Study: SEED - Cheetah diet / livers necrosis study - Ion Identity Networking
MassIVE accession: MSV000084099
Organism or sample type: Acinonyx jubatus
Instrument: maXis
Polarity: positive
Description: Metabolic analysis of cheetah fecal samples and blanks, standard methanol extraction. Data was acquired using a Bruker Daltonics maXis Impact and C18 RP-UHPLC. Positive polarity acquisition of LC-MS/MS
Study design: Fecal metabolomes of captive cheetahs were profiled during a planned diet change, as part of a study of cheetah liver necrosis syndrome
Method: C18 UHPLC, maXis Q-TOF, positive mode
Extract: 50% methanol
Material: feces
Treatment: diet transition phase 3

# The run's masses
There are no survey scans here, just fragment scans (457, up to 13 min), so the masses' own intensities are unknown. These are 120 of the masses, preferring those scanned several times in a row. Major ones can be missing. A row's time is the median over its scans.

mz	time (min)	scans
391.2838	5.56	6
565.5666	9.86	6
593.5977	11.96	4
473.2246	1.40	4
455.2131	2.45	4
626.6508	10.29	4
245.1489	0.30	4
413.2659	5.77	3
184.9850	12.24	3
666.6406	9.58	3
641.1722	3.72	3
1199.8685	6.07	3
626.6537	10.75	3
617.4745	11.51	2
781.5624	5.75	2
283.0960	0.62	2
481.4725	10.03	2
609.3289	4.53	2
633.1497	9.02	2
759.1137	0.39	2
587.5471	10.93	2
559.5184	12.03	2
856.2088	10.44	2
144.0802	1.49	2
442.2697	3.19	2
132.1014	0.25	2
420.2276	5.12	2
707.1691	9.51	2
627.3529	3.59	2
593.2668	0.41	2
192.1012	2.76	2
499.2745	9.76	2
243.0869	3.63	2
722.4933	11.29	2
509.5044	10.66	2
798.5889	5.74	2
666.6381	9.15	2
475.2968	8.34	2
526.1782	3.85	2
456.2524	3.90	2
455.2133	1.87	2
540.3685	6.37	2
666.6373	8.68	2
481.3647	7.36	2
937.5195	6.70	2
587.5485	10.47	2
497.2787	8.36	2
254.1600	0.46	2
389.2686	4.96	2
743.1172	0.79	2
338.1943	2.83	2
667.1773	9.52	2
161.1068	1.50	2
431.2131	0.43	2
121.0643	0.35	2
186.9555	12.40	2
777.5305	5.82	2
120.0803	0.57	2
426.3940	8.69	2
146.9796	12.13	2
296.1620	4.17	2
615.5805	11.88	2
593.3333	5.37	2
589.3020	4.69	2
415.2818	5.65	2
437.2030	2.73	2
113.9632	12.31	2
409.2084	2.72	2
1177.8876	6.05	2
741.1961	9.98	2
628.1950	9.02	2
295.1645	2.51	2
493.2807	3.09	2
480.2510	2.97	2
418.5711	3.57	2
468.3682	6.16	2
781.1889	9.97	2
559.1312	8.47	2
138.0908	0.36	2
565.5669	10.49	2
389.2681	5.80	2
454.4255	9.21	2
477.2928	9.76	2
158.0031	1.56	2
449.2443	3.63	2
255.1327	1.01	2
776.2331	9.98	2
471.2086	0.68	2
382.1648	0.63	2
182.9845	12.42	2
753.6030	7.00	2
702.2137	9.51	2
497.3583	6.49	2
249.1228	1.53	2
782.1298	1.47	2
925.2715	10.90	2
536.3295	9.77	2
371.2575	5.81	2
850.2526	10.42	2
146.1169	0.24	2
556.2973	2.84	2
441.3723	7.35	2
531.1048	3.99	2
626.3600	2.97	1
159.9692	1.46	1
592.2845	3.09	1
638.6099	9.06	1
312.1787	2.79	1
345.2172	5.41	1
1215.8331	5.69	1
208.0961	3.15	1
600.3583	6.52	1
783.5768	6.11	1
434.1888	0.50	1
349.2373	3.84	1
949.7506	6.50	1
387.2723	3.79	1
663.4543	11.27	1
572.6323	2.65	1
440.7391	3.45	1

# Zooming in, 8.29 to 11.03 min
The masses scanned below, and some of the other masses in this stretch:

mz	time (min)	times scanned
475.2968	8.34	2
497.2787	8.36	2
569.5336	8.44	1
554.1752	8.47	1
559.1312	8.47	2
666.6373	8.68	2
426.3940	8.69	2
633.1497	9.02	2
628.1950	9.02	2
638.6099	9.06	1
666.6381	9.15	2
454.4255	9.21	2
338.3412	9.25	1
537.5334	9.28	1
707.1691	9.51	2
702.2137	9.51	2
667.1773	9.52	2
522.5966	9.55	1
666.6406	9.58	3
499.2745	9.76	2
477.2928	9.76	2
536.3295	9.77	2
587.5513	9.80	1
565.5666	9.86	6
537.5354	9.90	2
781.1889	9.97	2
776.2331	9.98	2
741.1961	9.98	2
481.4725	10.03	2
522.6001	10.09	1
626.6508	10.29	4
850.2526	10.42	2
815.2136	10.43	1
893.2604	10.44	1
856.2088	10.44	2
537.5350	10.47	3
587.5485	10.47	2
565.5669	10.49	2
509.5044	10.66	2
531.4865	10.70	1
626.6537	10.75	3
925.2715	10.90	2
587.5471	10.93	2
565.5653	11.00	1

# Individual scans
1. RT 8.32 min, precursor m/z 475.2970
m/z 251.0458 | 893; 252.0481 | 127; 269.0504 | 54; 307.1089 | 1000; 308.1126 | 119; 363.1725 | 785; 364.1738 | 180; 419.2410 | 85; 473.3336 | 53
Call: Ion C28H44O4P+, likely [M+H]+ of C28H43O4P; structure open. Class: Organic phosphoric acids and derivatives.
Annotated peaks:
307.1089: C16H20O4P+
251.0458: C12H12O4P+

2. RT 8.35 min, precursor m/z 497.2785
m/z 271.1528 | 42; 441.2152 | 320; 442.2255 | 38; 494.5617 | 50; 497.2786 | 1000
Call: Elutes with scan 1, and the two masses fit one molecule, C28H43O4P, as [M+H]+ there and [M+Na]+ here. [M+Na]+ of C28H43O4P; best candidate, uncertain: bis(2,4-ditert-butylphenyl) hydrogen phosphate, CC(C)(C)c1ccc(OP(=O)(O)Oc2ccc(C(C)(C)C)cc2C(C)(C)C)c(C(C)(C)C)c1. Class: Organic phosphoric acids and derivatives. Another ion of the same compound would help confirm this.
Annotated peaks:
497.2786: precursor
441.2152: C24H35NaO4P+ (loss of C4H8)

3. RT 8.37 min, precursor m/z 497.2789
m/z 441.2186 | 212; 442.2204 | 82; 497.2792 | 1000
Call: Comes out with scan 1, and together they fit one molecule, C28H43O4P, as [M+H]+ there and [M+Na]+ here. So this ion is probably C28H43NaO4P+.

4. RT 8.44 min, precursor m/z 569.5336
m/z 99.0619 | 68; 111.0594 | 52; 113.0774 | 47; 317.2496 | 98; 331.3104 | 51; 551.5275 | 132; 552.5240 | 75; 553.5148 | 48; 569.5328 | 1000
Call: Likely inorganic or metal-containing ion. A better scan would help confirm this.

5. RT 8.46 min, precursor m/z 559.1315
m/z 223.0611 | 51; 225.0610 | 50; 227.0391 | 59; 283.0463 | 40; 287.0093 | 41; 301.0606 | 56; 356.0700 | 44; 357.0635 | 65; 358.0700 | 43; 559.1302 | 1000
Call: Likely siloxane background ion. A better scan would help confirm this.

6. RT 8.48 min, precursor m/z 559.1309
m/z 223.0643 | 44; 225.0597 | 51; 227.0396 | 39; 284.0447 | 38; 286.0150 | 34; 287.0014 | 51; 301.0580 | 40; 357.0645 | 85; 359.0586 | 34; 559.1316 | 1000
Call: Likely siloxane background ion. A better scan would help confirm this.

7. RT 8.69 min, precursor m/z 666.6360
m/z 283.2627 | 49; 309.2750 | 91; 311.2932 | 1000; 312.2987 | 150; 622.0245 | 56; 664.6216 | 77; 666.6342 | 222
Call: Best ion formula, uncertain: C42H84NO4+.
Annotated peaks:
666.6342: precursor
311.2932: C20H39O2+
283.2627: C18H35O2+

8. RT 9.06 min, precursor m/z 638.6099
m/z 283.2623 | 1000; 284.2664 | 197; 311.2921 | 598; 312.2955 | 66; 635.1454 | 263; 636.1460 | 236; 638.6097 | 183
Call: Best ion formula, uncertain: C40H80NO4+.
Annotated peaks:
638.6097: precursor
311.2921: C20H39O2+
283.2623: C18H35O2+

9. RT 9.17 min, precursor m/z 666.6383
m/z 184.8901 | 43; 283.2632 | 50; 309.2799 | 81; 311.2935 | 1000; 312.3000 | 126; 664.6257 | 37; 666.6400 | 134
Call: Best ion formula, uncertain: C42H84NO4+.
Annotated peaks:
666.6400: precursor
311.2935: C20H39O2+
283.2632: C18H35O2+

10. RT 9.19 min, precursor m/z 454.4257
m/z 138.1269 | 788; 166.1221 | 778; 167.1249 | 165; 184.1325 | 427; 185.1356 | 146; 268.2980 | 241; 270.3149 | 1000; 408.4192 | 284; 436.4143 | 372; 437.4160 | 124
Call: Tentatively 10-(octadecylamino)-10-oxodecanoic acid, CCCCCCCCCCCCCCCCCCNC(=O)CCCCCCCCC(=O)O or a related isomer (C28H55NO3, [M+H]+). Class: Fatty Acyls.
Annotated peaks:
436.4143: C28H54NO2+ (loss of H2O)
408.4192: C27H54NO+ (loss of CH2O2)
270.3149: C18H40N+
268.2980: C18H38N+
184.1325: C10H18NO2+
166.1221: C10H16NO+
138.1269: C9H16N+

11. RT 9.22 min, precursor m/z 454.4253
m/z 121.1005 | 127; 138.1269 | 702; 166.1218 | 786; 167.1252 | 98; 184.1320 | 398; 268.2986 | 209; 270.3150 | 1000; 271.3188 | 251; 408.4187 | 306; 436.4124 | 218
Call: Tentatively 10-(octadecylamino)-10-oxodecanoic acid, CCCCCCCCCCCCCCCCCCNC(=O)CCCCCCCCC(=O)O or a related isomer (C28H55NO3, [M+H]+). Class: Fatty Acyls.
Annotated peaks:
436.4124: C28H54NO2+ (loss of H2O)
408.4187: C27H54NO+ (loss of CH2O2)
270.3150: C18H40N+
268.2986: C18H38N+
184.1320: C10H18NO2+
166.1218: C10H16NO+
138.1269: C9H16N+
121.1005: C9H13+

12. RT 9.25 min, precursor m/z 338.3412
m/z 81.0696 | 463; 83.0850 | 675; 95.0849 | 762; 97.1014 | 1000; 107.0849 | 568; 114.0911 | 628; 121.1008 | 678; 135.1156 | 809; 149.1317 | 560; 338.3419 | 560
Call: Ion C22H44NO+, likely [M+H]+ of C22H43NO; structure open. Class: Fatty Acyls.
Annotated peaks:
338.3419: precursor
149.1317: C11H17+
135.1156: C10H15+
121.1008: C9H13+
114.0911: C6H12NO+
107.0849: C8H11+
97.1014: C7H13+
95.0849: C7H11+
83.0850: C6H11+
81.0696: C6H9+

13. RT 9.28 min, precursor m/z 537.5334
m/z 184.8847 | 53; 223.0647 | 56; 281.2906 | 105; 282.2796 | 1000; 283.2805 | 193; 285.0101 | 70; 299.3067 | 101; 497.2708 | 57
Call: Ion formula C34H69N2O2+; adduct and structure open. A better scan would help confirm this.

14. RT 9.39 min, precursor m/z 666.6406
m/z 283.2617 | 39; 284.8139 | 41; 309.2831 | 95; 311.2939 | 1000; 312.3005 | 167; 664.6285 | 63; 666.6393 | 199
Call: Best ion formula, uncertain: C42H84NO4+.
Annotated peaks:
666.6393: precursor
311.2939: C20H39O2+

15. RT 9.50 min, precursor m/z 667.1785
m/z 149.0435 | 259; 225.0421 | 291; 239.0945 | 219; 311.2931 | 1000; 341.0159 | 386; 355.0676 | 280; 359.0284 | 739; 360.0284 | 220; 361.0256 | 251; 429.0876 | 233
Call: Likely siloxane background ion.

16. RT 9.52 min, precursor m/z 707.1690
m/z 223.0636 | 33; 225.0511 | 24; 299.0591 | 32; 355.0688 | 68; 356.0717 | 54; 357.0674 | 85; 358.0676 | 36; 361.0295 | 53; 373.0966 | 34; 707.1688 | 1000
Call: Likely siloxane background ion. A better scan would help confirm this.

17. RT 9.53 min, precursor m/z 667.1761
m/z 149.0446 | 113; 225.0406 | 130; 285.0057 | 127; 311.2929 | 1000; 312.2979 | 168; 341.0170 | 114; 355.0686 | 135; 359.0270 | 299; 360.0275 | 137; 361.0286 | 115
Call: Likely siloxane background ion.

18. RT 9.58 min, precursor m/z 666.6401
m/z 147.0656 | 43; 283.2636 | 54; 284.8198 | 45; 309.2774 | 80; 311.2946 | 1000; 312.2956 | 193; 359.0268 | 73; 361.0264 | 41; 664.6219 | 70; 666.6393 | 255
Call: Best ion formula, uncertain: C42H84NO4+.
Annotated peaks:
666.6393: precursor
311.2946: C20H39O2+
309.2774: C20H37O2+
147.0656: C6H11O4+

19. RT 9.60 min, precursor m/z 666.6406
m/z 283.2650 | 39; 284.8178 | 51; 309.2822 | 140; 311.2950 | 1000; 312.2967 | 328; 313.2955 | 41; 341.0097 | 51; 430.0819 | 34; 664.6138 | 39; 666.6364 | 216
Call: Likely siloxane background ion. A better scan would help confirm this.

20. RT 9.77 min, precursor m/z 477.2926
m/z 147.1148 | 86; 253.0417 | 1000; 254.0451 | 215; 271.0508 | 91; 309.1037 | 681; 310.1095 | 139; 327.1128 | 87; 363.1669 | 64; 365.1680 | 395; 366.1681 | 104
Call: Ranked ion formulas (unconfirmed): C24H42N2NaO6+, score 0.12. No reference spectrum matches.

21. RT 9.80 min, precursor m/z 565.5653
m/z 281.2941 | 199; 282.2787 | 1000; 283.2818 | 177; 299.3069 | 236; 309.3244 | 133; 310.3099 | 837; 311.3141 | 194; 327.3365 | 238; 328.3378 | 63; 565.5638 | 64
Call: [M+H]+ of C36H72N2O2; probably N-[2-(hexadecanoylamino)ethyl]octadecanamide, CCCCCCCCCCCCCCCCCC(=O)NCCNC(=O)CCCCCCCCCCCCCCC or a near isomer. Class: Fatty Acyls.
Annotated peaks:
565.5638: precursor
327.3365: C20H43N2O+
310.3099: C20H40NO+
309.3244: C20H41N2+
282.2787: C18H36NO+
281.2941: C18H37N2+

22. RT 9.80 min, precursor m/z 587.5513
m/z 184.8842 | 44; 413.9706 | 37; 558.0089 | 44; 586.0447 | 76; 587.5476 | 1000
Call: Likely inorganic or metal-containing ion. A better scan would help confirm this.

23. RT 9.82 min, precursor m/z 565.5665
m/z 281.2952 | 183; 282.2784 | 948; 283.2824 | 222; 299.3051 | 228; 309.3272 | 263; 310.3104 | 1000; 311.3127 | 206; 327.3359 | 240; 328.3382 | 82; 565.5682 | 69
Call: [M+H]+ of C36H72N2O2; probably N-[2-(hexadecanoylamino)ethyl]octadecanamide, CCCCCCCCCCCCCCCCCC(=O)NCCNC(=O)CCCCCCCCCCCCCCC or a near isomer. Class: Fatty Acyls.
Annotated peaks:
565.5682: precursor
327.3359: C20H43N2O+
310.3104: C20H40NO+
299.3051: C18H39N2O+
282.2784: C18H36NO+
281.2952: C18H37N2+

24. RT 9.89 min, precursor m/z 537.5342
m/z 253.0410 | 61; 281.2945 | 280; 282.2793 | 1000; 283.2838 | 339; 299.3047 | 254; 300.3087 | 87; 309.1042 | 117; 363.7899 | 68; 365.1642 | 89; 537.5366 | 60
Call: Tentatively N-[2-(hexadecanoylamino)ethyl]hexadecanamide, CCCCCCCCCCCCCCCC(=O)NCCNC(=O)CCCCCCCCCCCCCCC or a related isomer (C34H68N2O2, [M+H]+). A better scan would help confirm this.
Annotated peaks:
537.5366: precursor
299.3047: C18H39N2O+
282.2793: C18H36NO+
281.2945: C18H37N2+

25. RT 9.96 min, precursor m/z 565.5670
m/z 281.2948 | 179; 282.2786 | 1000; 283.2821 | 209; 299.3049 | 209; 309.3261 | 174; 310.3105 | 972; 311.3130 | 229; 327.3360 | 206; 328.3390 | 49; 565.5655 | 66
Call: [M+H]+ of C36H72N2O2; probably N-[2-(hexadecanoylamino)ethyl]octadecanamide, CCCCCCCCCCCCCCCCCC(=O)NCCNC(=O)CCCCCCCCCCCCCCC or a near isomer. Class: Fatty Acyls.
Annotated peaks:
565.5655: precursor
327.3360: C20H43N2O+
310.3105: C20H40NO+
309.3261: C20H41N2+
299.3049: C18H39N2O+
282.2786: C18H36NO+
281.2948: C18H37N2+

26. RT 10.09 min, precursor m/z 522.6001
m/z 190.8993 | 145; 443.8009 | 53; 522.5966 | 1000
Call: Likely inorganic or metal-containing ion. A better scan would help confirm this.

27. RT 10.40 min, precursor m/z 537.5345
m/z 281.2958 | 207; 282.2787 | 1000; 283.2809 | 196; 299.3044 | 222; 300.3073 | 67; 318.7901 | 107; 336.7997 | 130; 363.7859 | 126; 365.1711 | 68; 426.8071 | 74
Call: Tentatively N-[2-(hexadecanoylamino)ethyl]hexadecanamide, CCCCCCCCCCCCCCCC(=O)NCCNC(=O)CCCCCCCCCCCCCCC or a related isomer (C34H68N2O2, [M+H]+). Class: Fatty Acyls.
Annotated peaks:
299.3044: C18H39N2O+
282.2787: C18H36NO+

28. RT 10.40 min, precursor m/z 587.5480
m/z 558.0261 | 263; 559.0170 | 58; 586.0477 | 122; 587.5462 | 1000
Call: Ion formula C36H72N2NaO2+; adduct and structure open. Another ion of the same compound would help confirm this.

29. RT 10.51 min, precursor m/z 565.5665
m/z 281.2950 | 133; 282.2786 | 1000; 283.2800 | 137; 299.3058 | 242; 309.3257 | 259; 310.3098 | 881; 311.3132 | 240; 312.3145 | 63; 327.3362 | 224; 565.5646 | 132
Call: [M+H]+ of C36H72N2O2; probably N-[2-(hexadecanoylamino)ethyl]octadecanamide, CCCCCCCCCCCCCCCCCC(=O)NCCNC(=O)CCCCCCCCCCCCCCC or a near isomer. Class: Fatty Acyls.
Annotated peaks:
565.5646: precursor
327.3362: C20H43N2O+
310.3098: C20H40NO+
309.3257: C20H41N2+
299.3058: C18H39N2O+
282.2786: C18H36NO+
281.2950: C18H37N2+

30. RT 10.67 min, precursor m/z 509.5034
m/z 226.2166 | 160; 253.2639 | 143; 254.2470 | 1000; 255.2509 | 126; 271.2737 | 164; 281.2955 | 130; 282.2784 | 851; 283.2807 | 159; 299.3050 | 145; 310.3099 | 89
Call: Tentatively N-[2-(tetradecanoylamino)ethyl]hexadecanamide, CCCCCCCCCCCCCCCC(=O)NCCNC(=O)CCCCCCCCCCCCC or a related isomer (C32H64N2O2, [M+H]+). Class: Fatty Acyls.
Annotated peaks:
310.3099: C20H40NO+
299.3050: C18H39N2O+
282.2784: C18H36NO+
271.2737: C16H35N2O+
254.2470: C16H32NO+
253.2639: C16H33N2+
226.2166: C14H28NO+

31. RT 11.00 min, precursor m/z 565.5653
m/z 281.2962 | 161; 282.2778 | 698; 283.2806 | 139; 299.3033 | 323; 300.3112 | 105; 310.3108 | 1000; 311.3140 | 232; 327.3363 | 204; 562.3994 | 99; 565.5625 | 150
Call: [M+H]+ of C36H72N2O2; probably N-[2-(hexadecanoylamino)ethyl]octadecanamide, CCCCCCCCCCCCCCCCCC(=O)NCCNC(=O)CCCCCCCCCCCCCCC or a near isomer.
Annotated peaks:
565.5625: precursor
327.3363: C20H43N2O+
310.3108: C20H40NO+
299.3033: C18H39N2O+
282.2778: C18H36NO+

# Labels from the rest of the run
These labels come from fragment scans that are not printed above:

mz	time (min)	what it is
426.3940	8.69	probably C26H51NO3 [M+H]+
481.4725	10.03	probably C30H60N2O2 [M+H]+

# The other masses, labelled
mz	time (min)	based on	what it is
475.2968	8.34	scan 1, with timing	probably [M+H]+ of the molecule that gives 497.2787 (C28H43O4P), usually a lab contaminant
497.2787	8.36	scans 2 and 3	tentatively bis(2,4-ditert-butylphenyl) hydrogen phosphate, C28H43O4P [M+Na]+, usually a lab contaminant
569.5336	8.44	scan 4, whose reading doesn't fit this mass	not assigned
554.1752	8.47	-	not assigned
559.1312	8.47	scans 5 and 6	probably a siloxane background ion
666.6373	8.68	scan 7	tentatively C42H84NO4+
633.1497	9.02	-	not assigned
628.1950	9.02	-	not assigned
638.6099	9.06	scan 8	tentatively C40H80NO4+
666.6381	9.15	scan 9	tentatively C42H84NO4+
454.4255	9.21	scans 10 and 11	tentatively 10-(octadecylamino)-10-oxodecanoic acid or an isomer, C28H55NO3 [M+H]+, usually a lab contaminant
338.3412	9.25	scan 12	probably C22H43NO [M+H]+
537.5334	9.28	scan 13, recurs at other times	probably C34H69N2O2+ (perhaps background, or a peak's tail)
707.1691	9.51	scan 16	probably a siloxane background ion
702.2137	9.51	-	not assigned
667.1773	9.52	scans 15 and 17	probably a siloxane background ion
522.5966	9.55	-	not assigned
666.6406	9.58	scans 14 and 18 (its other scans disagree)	tentatively C42H84NO4+
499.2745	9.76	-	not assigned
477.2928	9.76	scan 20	not assigned
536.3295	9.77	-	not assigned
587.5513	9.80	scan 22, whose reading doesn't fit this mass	not assigned
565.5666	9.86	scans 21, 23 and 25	likely N-[2-(hexadecanoylamino)ethyl]octadecanamide or an isomer, C36H72N2O2 [M+H]+, usually a lab contaminant
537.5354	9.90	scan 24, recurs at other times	tentatively N-[2-(hexadecanoylamino)ethyl]hexadecanamide or an isomer, C34H68N2O2 [M+H]+, usually a lab contaminant (perhaps background, or a peak's tail)
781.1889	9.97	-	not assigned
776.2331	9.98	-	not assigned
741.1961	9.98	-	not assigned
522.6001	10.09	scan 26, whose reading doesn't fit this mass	not assigned
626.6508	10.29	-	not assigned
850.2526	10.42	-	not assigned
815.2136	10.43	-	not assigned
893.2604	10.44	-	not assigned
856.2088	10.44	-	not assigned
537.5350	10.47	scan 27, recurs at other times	tentatively N-[2-(hexadecanoylamino)ethyl]hexadecanamide or an isomer, C34H68N2O2 [M+H]+, usually a lab contaminant (perhaps background, or a peak's tail)
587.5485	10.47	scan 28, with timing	probably [M+Na]+ of the molecule that gives 565.5669 (likely N-[2-(hexadecanoylamino)ethyl]octadecanamide or an isomer), usually a lab contaminant
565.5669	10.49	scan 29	likely N-[2-(hexadecanoylamino)ethyl]octadecanamide or an isomer, C36H72N2O2 [M+H]+, usually a lab contaminant
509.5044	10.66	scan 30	tentatively N-[2-(tetradecanoylamino)ethyl]hexadecanamide or an isomer, C32H64N2O2 [M+H]+, usually a lab contaminant
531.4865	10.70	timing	probably [M+Na]+ of the molecule that gives 509.5044 (C32H64N2O2), usually a lab contaminant
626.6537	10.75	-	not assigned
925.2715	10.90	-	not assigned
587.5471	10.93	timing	probably [M+Na]+ of the molecule that gives 565.5653 (likely N-[2-(hexadecanoylamino)ethyl]octadecanamide or an isomer), usually a lab contaminant
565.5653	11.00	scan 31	likely N-[2-(hexadecanoylamino)ethyl]octadecanamide or an isomer, C36H72N2O2 [M+H]+, usually a lab contaminant

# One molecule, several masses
- At 8.36 min, 2 masses probably come from one molecule, tentatively bis(2,4-ditert-butylphenyl) hydrogen phosphate (C28H43O4P), usually a lab contaminant: 497.2787 [M+Na]+ and 475.2968 [M+H]+.
- At 10.49 min, 2 masses probably come from one molecule, likely N-[2-(hexadecanoylamino)ethyl]octadecanamide or an isomer (C36H72N2O2), usually a lab contaminant: 565.5669 [M+H]+ and 587.5485 [M+Na]+.
- At 10.66 min, 2 masses probably come from one molecule, tentatively N-[2-(tetradecanoylamino)ethyl]hexadecanamide or an isomer (C32H64N2O2), usually a lab contaminant: 509.5044 [M+H]+ and 531.4865 [M+Na]+.
- At 11.00 min, 2 masses probably come from one molecule, likely N-[2-(hexadecanoylamino)ethyl]octadecanamide or an isomer (C36H72N2O2), usually a lab contaminant: 565.5653 [M+H]+ and 587.5471 [M+Na]+.